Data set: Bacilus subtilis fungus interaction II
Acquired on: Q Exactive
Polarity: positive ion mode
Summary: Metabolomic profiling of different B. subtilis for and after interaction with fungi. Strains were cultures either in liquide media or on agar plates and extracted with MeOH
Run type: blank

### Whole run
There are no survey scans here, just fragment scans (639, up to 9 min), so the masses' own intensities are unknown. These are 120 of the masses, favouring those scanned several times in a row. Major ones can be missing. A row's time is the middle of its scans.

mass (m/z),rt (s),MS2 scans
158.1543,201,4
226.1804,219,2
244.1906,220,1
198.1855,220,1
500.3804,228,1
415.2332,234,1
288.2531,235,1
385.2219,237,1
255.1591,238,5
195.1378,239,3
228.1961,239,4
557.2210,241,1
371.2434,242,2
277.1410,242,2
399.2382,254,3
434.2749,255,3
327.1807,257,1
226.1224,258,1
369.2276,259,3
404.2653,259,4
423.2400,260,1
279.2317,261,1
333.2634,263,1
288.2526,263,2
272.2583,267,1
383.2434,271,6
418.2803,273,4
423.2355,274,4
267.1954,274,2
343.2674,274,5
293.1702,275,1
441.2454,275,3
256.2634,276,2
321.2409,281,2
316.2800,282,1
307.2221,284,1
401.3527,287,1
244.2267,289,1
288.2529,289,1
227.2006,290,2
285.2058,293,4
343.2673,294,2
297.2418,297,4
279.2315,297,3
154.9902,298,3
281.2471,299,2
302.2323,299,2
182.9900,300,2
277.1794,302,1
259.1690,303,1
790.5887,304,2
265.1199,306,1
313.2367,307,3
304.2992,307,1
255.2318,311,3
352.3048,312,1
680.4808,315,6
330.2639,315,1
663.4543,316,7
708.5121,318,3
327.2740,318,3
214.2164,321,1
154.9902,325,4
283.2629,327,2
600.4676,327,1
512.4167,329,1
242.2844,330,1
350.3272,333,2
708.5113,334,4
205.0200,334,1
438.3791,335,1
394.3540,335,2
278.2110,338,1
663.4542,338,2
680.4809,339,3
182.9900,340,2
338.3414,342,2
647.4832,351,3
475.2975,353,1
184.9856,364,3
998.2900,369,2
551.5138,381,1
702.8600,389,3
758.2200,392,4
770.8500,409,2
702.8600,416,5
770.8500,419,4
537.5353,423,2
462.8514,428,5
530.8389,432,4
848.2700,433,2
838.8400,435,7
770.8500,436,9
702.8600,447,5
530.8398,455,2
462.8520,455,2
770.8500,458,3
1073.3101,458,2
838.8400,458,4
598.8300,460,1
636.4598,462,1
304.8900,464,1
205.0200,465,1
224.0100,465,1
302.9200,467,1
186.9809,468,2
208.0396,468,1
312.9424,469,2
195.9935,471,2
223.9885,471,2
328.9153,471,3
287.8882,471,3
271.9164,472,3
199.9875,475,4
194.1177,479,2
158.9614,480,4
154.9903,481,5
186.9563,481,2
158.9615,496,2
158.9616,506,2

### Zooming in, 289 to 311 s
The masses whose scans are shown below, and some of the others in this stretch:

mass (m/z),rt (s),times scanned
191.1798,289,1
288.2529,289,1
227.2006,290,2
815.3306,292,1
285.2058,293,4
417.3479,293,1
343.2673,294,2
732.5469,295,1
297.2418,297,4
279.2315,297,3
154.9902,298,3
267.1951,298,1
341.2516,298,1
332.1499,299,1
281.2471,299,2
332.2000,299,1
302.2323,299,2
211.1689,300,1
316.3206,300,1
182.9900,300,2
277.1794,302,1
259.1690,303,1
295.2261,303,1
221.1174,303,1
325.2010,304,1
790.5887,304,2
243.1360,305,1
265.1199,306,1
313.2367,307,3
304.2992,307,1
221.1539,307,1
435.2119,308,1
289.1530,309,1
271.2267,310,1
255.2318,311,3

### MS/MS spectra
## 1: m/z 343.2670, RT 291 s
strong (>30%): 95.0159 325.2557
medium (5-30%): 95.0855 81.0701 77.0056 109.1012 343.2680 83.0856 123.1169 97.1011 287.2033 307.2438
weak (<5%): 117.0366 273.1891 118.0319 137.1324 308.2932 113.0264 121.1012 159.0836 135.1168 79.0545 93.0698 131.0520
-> Likely formula C20H38O2S ([M+H]+, ion C20H39O2S+). (p = 0.76).
Possible structures for C20H38O2S [M+H]+ (probability):
- CCCCCC=CCC=CCCCCCCCCS(=O)CCO (in silico) 18%
- something else 82%
Peak formulas, by exact mass:
- 77.0056 = C2H5OS+
- 81.0701 = C6H9+
- 83.0856 = C6H11+
- 95.0159 = C2H7O2S+
- 95.0855 = C7H11+
- 97.1011 = C7H13+
- 109.1012 = C8H13+
- 123.1169 = C9H15+
- 287.2033 = C16H31O2S+ loss of C4H8
- 307.2438 = C20H35S+ loss of 2 H2O
- 325.2557 = C20H37OS+ loss of H2O
- 343.2680 = C20H39O2S+ precursor

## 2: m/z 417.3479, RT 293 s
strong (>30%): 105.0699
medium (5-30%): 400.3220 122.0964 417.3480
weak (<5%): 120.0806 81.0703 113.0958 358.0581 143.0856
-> Ion formula probably C26H45N2O2+. (p = 0.84).
Peak formulas, by exact mass:
- 105.0699 = C8H9+
- 122.0964 = C8H12N+
- 400.3220 = C26H42NO2+ loss of NH3
- 417.3480 = C26H45N2O2+ precursor

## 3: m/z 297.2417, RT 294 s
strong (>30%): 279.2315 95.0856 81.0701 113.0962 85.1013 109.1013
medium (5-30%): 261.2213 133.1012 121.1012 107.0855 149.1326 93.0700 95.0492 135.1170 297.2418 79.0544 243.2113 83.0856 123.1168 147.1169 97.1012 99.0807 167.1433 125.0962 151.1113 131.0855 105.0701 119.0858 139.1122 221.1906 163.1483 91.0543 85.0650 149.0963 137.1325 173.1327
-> Ion formula C18H33O3+; adduct and structure open. (p = 1.00).
Peak formulas, by exact mass:
- 79.0544 = C6H7+
- 81.0701 = C6H9+
- 83.0856 = C6H11+
- 85.0650 = C5H9O+
- 85.1013 = C6H13+
- 91.0543 = C7H7+
- 93.0700 = C7H9+
- 95.0492 = C6H7O+
- 95.0856 = C7H11+
- 97.1012 = C7H13+
- 99.0807 = C6H11O+
- 105.0701 = C8H9+
- 107.0855 = C8H11+
- 109.1013 = C8H13+
- 113.0962 = C7H13O+
- 119.0858 = C9H11+
- 121.1012 = C9H13+
- 123.1168 = C9H15+
- 125.0962 = C8H13O+
- 131.0855 = C10H11+
- 133.1012 = C10H13+
- 135.1170 = C10H15+
- 137.1325 = C10H17+
- 139.1122 = C9H15O+
- 147.1169 = C11H15+
- 149.0963 = C10H13O+
- 149.1326 = C11H17+
- 151.1113 = C10H15O+
- 163.1483 = C12H19+
- 167.1433 = C11H19O+
- 221.1906 = C15H25O+ loss of C3H8O2
- 243.2113 = C18H27+ loss of 3 H2O
- 261.2213 = C18H29O+ loss of 2 H2O
- 279.2315 = C18H31O2+ loss of H2O
- 297.2418 = C18H33O3+ precursor

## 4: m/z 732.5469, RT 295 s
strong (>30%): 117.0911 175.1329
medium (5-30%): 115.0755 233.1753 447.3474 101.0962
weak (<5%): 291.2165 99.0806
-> [M+NH4]+ of C36H74O13, probably PPG (12), CC(O)COC(C)COC(C)COC(C)COC(C)COC(C)COC(C)COC(C)COC(C)COC(C)COC(C)COC(C)CO. (p = 0.89). Likely class: Organooxygen compounds.
Possible structures for C36H74O13 [M+NH4]+ (probability):
- PPG (12), CC(O)COC(C)COC(C)COC(C)COC(C)COC(C)COC(C)COC(C)COC(C)COC(C)COC(C)COC(C)CO 89%
- something else 11%
Peak formulas, by exact mass:
- 101.0962 = C6H13O+
- 115.0755 = C6H11O2+
- 117.0911 = C6H13O2+
- 175.1329 = C9H19O3+
- 233.1753 = C12H25O4+
- 291.2165 = C15H31O5+

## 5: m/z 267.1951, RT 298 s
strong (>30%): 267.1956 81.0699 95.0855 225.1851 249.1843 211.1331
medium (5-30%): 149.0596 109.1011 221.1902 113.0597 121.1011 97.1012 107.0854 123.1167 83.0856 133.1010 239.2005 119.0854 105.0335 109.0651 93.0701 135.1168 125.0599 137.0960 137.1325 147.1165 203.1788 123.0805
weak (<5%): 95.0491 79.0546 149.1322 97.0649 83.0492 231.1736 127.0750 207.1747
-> Ion formula C16H27O3+; adduct and structure open. (p = 0.99).
Peak formulas, by exact mass:
- 79.0546 = C6H7+
- 81.0699 = C6H9+
- 83.0492 = C5H7O+
- 83.0856 = C6H11+
- 93.0701 = C7H9+
- 95.0491 = C6H7O+
- 95.0855 = C7H11+
- 97.0649 = C6H9O+
- 97.1012 = C7H13+
- 105.0335 = C7H5O+
- 107.0854 = C8H11+
- 109.0651 = C7H9O+
- 109.1011 = C8H13+
- 113.0597 = C6H9O2+
- 119.0854 = C9H11+
- 121.1011 = C9H13+
- 123.0805 = C8H11O+
- 123.1167 = C9H15+
- 125.0599 = C7H9O2+
- 127.0750 = C7H11O2+
- 133.1010 = C10H13+
- 135.1168 = C10H15+
- 137.0960 = C9H13O+
- 137.1325 = C10H17+
- 147.1165 = C11H15+
- 149.1322 = C11H17+
- 203.1788 = C15H23+ loss of CH2O2 + H2O
- 207.1747 = C14H23O+ loss of C2H4O2
- 211.1331 = C12H19O3+ loss of C4H8
- 221.1902 = C15H25O+ loss of CH2O2
- 225.1851 = C14H25O2+ loss of C2H2O
- 231.1736 = C16H23O+ loss of 2 H2O
- 239.2005 = C15H27O2+ loss of CO
- 249.1843 = C16H25O2+ loss of H2O
- 267.1956 = C16H27O3+ precursor

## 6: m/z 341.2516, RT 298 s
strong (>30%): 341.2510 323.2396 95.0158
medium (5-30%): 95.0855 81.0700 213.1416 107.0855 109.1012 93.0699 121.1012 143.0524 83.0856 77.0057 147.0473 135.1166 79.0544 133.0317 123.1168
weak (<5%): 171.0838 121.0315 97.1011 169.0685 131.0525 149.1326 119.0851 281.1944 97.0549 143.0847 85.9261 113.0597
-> Ranked ion formulas (unconfirmed): C20H37O2S+, score 0.77. Under C20H37O2S+: assigned ions: 323.2396 C20H35OS+, 281.1944 C17H29OS+, 171.0838 C9H15OS+, 169.0685 C9H13OS+, 149.1326 C11H17+, 147.0473 C6H11O2S+, 143.0524 C7H11OS+, 135.1166 C10H15+, 133.0317 C5H9O2S+, 131.0525 C6H11OS+, 123.1168 C9H15+, 121.1012 C9H13+, 121.0315 C4H9O2S+, 119.0851 C9H11+, 109.1012 C8H13+, 107.0855 C8H11+, 97.1011 C7H13+, 95.0855 C7H11+, 95.0158 C2H7O2S+, 93.0699 C7H9+, 83.0856 C6H11+, 81.0700 C6H9+, 79.0544 C6H7+, 77.0057 C2H5OS+. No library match.

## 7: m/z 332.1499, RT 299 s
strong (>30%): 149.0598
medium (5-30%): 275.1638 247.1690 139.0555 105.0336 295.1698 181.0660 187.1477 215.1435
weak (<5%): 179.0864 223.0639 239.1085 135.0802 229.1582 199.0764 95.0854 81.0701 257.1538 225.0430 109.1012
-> Ion formula probably C18H22NO5+. (p = 0.80).
Peak formulas, by exact mass:
- 105.0336 = C7H5O+
- 149.0598 = C9H9O2+
- 179.0864 = C14H11+
- 181.0660 = C13H9O+
- 187.1477 = C14H19+
- 215.1435 = C15H19O+

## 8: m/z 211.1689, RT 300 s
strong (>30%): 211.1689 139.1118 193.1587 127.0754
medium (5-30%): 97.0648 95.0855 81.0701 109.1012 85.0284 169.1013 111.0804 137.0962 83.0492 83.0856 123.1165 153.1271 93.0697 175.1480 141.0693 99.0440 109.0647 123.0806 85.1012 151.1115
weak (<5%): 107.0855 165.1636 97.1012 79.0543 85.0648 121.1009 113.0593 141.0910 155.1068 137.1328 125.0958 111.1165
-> Ion formula C13H23O2+; adduct and structure open. (p = 1.00).
Peak formulas, by exact mass:
- 79.0543 = C6H7+
- 81.0701 = C6H9+
- 83.0492 = C5H7O+
- 83.0856 = C6H11+
- 85.0284 = C4H5O2+
- 85.0648 = C5H9O+
- 85.1012 = C6H13+
- 93.0697 = C7H9+
- 95.0855 = C7H11+
- 97.0648 = C6H9O+
- 97.1012 = C7H13+
- 99.0440 = C5H7O2+
- 107.0855 = C8H11+
- 109.0647 = C7H9O+
- 109.1012 = C8H13+
- 111.0804 = C7H11O+
- 121.1009 = C9H13+ loss of C4H10O2
- 123.0806 = C8H11O+ loss of C5H12O
- 123.1165 = C9H15+ loss of C4H8O2
- 127.0754 = C7H11O2+ loss of C6H12
- 137.0962 = C9H13O+ loss of C4H10O
- 139.1118 = C9H15O+ loss of C4H8O
- 151.1115 = C10H15O+ loss of C3H8O
- 153.1271 = C10H17O+ loss of C3H6O
- 165.1636 = C12H21+ loss of CH2O2
- 175.1480 = C13H19+ loss of 2 H2O
- 193.1587 = C13H21O+ loss of H2O
- 211.1689 = C13H23O2+ precursor

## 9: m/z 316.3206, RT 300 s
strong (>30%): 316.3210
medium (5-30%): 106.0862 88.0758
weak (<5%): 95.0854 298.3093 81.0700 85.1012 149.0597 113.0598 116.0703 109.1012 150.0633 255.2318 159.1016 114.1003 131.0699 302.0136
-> Ion formula C19H42NO2+; adduct and structure open. (p = 1.00).
Peak formulas, by exact mass:
- 81.0700 = C6H9+
- 85.1012 = C6H13+
- 95.0854 = C7H11+
- 298.3093 = C19H40NO+ loss of H2O
- 316.3210 = C19H42NO2+ precursor

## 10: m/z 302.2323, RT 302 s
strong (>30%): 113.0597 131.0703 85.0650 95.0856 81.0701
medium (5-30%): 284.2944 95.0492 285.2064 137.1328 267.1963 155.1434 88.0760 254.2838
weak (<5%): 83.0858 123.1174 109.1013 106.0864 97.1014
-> Ion formula C16H32NO4+; adduct and structure open. (p = 1.00).
Peak formulas, by exact mass:
- 81.0701 = C6H9+
- 85.0650 = C5H9O+
- 95.0492 = C6H7O+
- 95.0856 = C7H11+
- 113.0597 = C6H9O2+
- 131.0703 = C6H11O3+
- 137.1328 = C10H17+
- 155.1434 = C10H19O+
- 267.1963 = C16H27O3+ loss of H2O + NH3
- 285.2064 = C16H29O4+ loss of NH3

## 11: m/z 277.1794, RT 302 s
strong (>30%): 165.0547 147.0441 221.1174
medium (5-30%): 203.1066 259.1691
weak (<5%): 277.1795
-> Ion formula C17H25O3+; adduct and structure open. (p = 1.00). Likely class: Cinnamic acids and derivatives.
Peak formulas, by exact mass:
- 147.0441 = C9H7O2+
- 165.0547 = C9H9O3+
- 203.1066 = C13H15O2+ loss of C4H10O
- 221.1174 = C13H17O3+ loss of C4H8
- 259.1691 = C17H23O2+ loss of H2O
- 277.1795 = C17H25O3+ precursor

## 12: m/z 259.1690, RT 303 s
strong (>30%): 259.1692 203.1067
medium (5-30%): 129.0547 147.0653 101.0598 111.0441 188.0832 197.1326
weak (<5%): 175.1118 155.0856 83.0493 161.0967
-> Ion formula C17H23O2+; adduct and structure open. This ion alone may not settle the call. (p = 0.98).
Peak formulas, by exact mass:
- 83.0493 = C5H7O+
- 101.0598 = C5H9O2+
- 111.0441 = C6H7O2+
- 155.0856 = C12H11+
- 161.0967 = C11H13O+ loss of C6H10O
- 175.1118 = C12H15O+ loss of C5H8O
- 188.0832 = C12H12O2+•
- 197.1326 = C15H17+ loss of C2H6O2
- 203.1067 = C13H15O2+ loss of C4H8
- 259.1692 = C17H23O2+ precursor

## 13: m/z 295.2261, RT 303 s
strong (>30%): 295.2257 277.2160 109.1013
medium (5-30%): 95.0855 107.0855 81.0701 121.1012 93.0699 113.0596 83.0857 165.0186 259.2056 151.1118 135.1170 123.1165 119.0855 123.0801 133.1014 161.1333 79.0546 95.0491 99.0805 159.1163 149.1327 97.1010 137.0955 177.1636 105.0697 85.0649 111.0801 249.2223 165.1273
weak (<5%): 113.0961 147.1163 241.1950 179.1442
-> Ion formula C18H31O3+; adduct and structure open. (p = 1.00).
Peak formulas, by exact mass:
- 79.0546 = C6H7+
- 81.0701 = C6H9+
- 83.0857 = C6H11+
- 85.0649 = C5H9O+
- 93.0699 = C7H9+
- 95.0491 = C6H7O+
- 95.0855 = C7H11+
- 97.1010 = C7H13+
- 99.0805 = C6H11O+
- 105.0697 = C8H9+
- 107.0855 = C8H11+
- 109.1013 = C8H13+
- 111.0801 = C7H11O+
- 113.0596 = C6H9O2+
- 113.0961 = C7H13O+
- 119.0855 = C9H11+
- 121.1012 = C9H13+
- 123.0801 = C8H11O+
- 123.1165 = C9H15+
- 133.1014 = C10H13+
- 135.1170 = C10H15+
- 137.0955 = C9H13O+
- 147.1163 = C11H15+
- 149.1327 = C11H17+
- 151.1118 = C10H15O+
- 159.1163 = C12H15+
- 161.1333 = C12H17+
- 165.1273 = C11H17O+
- 177.1636 = C13H21+
- 179.1442 = C12H19O+
- 241.1950 = C18H25+ loss of 3 H2O
- 249.2223 = C17H29O+ loss of CH2O2
- 259.2056 = C18H27O+ loss of 2 H2O
- 277.2160 = C18H29O2+ loss of H2O
- 295.2257 = C18H31O3+ precursor

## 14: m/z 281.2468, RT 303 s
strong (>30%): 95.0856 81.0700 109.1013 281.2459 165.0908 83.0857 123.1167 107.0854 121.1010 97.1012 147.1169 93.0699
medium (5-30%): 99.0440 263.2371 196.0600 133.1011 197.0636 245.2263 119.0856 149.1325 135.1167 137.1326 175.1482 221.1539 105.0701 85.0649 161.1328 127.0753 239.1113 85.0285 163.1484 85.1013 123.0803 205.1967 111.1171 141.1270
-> Ion formula C18H33O2+; adduct and structure open. (p = 1.00). Likely class: Fatty Acyls.
Peak formulas, by exact mass:
- 81.0700 = C6H9+
- 83.0857 = C6H11+
- 85.0285 = C4H5O2+
- 85.0649 = C5H9O+
- 85.1013 = C6H13+
- 93.0699 = C7H9+
- 95.0856 = C7H11+
- 97.1012 = C7H13+
- 99.0440 = C5H7O2+
- 105.0701 = C8H9+
- 107.0854 = C8H11+
- 109.1013 = C8H13+
- 111.1171 = C8H15+
- 119.0856 = C9H11+
- 121.1010 = C9H13+
- 123.0803 = C8H11O+
- 123.1167 = C9H15+
- 127.0753 = C7H11O2+
- 133.1011 = C10H13+
- 135.1167 = C10H15+
- 137.1326 = C10H17+
- 141.1270 = C9H17O+
- 147.1169 = C11H15+
- 149.1325 = C11H17+
- 163.1484 = C12H19+
- 245.2263 = C18H29+ loss of 2 H2O
- 263.2371 = C18H31O+ loss of H2O
- 281.2459 = C18H33O2+ precursor

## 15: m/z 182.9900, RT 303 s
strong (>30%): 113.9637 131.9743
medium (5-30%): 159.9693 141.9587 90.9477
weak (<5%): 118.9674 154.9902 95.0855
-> Likely inorganic or metal-containing ion. (p = 0.80)

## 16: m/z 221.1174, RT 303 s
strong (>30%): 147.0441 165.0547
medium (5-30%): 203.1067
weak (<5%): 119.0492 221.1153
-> Likely formula C13H16O3 ([M+H]+, ion C13H17O3+). (p = 0.99). Likely class: Cinnamic acids and derivatives.
Possible structures for C13H16O3 [M+H]+ (probability):
- 3-(4-butoxyphenyl)prop-2-enoic acid, CCCCOc1ccc(C=CC(=O)O)cc1 23%
- 3-[4-(2-methylpropoxy)phenyl]prop-2-enoic acid, CC(C)COc1ccc(C=CC(=O)O)cc1 8%
- 3-(3-tert-butyl-4-hydroxyphenyl)prop-2-enoic acid, CC(C)(C)c1cc(C=CC(=O)O)ccc1O 3%
- something else 66%
Peak formulas, by exact mass:
- 119.0492 = C8H7O+
- 147.0441 = C9H7O2+ loss of C4H10O
- 165.0547 = C9H9O3+ loss of C4H8
- 203.1067 = C13H15O2+ loss of H2O
- 221.1153 = C13H17O3+ precursor

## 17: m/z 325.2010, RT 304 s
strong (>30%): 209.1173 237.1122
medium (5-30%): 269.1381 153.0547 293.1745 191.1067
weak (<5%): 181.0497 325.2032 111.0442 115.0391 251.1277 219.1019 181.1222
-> Likely formula C18H28O5 ([M+H]+, ion C18H29O5+). (p = 0.84).
Peak formulas, by exact mass:
- 111.0442 = C6H7O2+
- 153.0547 = C8H9O3+
- 181.0497 = C9H9O4+
- 191.1067 = C12H15O2+
- 209.1173 = C12H17O3+
- 237.1122 = C13H17O4+ loss of C5H12O
- 269.1381 = C14H21O5+ loss of C4H8
- 293.1745 = C17H25O4+ loss of CH4O
- 325.2032 = C18H29O5+ precursor

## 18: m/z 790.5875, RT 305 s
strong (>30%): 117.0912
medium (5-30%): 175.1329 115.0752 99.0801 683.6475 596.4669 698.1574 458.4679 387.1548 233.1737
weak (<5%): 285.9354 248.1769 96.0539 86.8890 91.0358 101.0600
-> [M+NH4]+ of C39H80O14, probably CC(O)COC(C)COC(C)COC(C)COC(C)COC(C)COC(C)COC(C)COC(C)COC(C)COC(C)COC(C)COC(C)CO. (p = 0.73). Likely class: Organooxygen compounds.
Possible structures for C39H80O14 [M+NH4]+ (probability):
- CC(O)COC(C)COC(C)COC(C)COC(C)COC(C)COC(C)COC(C)COC(C)COC(C)COC(C)COC(C)COC(C)CO 73%
- something else 27%
Peak formulas, by exact mass:
- 99.0801 = C6H11O+
- 101.0600 = C5H9O2+
- 115.0752 = C6H11O2+
- 117.0912 = C6H13O2+
- 175.1329 = C9H19O3+
- 233.1737 = C12H25O4+

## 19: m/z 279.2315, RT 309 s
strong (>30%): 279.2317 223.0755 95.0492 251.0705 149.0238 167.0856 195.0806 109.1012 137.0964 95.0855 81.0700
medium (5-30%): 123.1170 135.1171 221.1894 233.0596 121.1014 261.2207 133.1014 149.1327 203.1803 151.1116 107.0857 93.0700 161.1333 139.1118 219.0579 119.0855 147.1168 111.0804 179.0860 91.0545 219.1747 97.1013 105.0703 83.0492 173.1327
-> Ion formula C18H31O2+; adduct and structure open. (p = 0.99).
Peak formulas, by exact mass:
- 81.0700 = C6H9+
- 83.0492 = C5H7O+
- 91.0545 = C7H7+
- 93.0700 = C7H9+
- 95.0492 = C6H7O+
- 95.0855 = C7H11+
- 97.1013 = C7H13+
- 105.0703 = C8H9+
- 107.0857 = C8H11+
- 109.1012 = C8H13+
- 111.0804 = C7H11O+
- 119.0855 = C9H11+
- 121.1014 = C9H13+
- 123.1170 = C9H15+
- 133.1014 = C10H13+
- 135.1171 = C10H15+
- 137.0964 = C9H13O+
- 139.1118 = C9H15O+
- 147.1168 = C11H15+
- 149.1327 = C11H17+
- 151.1116 = C10H15O+
- 161.1333 = C12H17+
- 203.1803 = C15H23+ loss of C3H8O2
- 219.1747 = C15H23O+ loss of C3H8O
- 221.1894 = C15H25O+ loss of C3H6O
- 261.2207 = C18H29O+ loss of H2O
- 279.2317 = C18H31O2+ precursor

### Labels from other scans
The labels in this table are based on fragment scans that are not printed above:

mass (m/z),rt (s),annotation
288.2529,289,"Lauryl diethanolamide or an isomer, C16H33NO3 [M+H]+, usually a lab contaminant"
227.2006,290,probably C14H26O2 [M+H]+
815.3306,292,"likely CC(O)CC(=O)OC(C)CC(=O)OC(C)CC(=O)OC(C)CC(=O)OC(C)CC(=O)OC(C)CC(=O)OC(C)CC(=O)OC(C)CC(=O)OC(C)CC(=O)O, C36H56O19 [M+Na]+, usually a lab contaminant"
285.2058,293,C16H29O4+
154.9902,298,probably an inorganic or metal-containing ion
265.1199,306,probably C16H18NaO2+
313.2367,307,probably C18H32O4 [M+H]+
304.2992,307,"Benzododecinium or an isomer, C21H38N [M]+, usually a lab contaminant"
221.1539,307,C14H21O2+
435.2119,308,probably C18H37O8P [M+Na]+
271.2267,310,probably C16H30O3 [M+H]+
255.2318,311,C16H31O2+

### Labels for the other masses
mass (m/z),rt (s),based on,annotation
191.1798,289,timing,probably [M+H-2H2O]+ of the molecule that gives 227.2006 (C14H26O2)
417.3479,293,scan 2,tentatively C26H45N2O2+
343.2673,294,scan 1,probably C20H38O2S [M+H]+
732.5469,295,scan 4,"likely PPG (12), C36H74O13 [M+NH4]+, usually a lab contaminant"
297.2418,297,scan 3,C18H33O3+
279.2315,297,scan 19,C18H31O2+
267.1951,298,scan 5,C16H27O3+
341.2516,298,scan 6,unknown
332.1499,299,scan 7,tentatively C18H22NO5+
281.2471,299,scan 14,C18H33O2+
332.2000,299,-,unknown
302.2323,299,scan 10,C16H32NO4+
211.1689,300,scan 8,C13H23O2+
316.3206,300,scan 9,C19H42NO2+
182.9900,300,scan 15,probably an inorganic or metal-containing ion
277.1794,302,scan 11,C17H25O3+
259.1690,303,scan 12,probably C17H23O2+
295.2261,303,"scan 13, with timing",probably [M+H-H2O]+ of the molecule that gives 313.2367 (C18H32O4)
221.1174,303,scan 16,probably C13H16O3 [M+H]+
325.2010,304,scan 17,probably C18H28O5 [M+H]+
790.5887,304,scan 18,"likely CC(O)COC(C)COC(C)COC(C)COC(C)COC(C)COC(C)COC(C)COC(C)COC(C)COC(C)COC(C)COC(C)CO, C39H80O14 [M+NH4]+, usually a lab contaminant"
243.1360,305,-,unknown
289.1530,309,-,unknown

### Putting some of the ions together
- At 290 s, 2 masses probably come from one molecule, C14H26O2: 227.2006 [M+H]+ and 191.1798 [M+H-2H2O]+.
- At 307 s, 2 masses probably come from one molecule, C18H32O4: 313.2367 [M+H]+ and 295.2261 [M+H-H2O]+.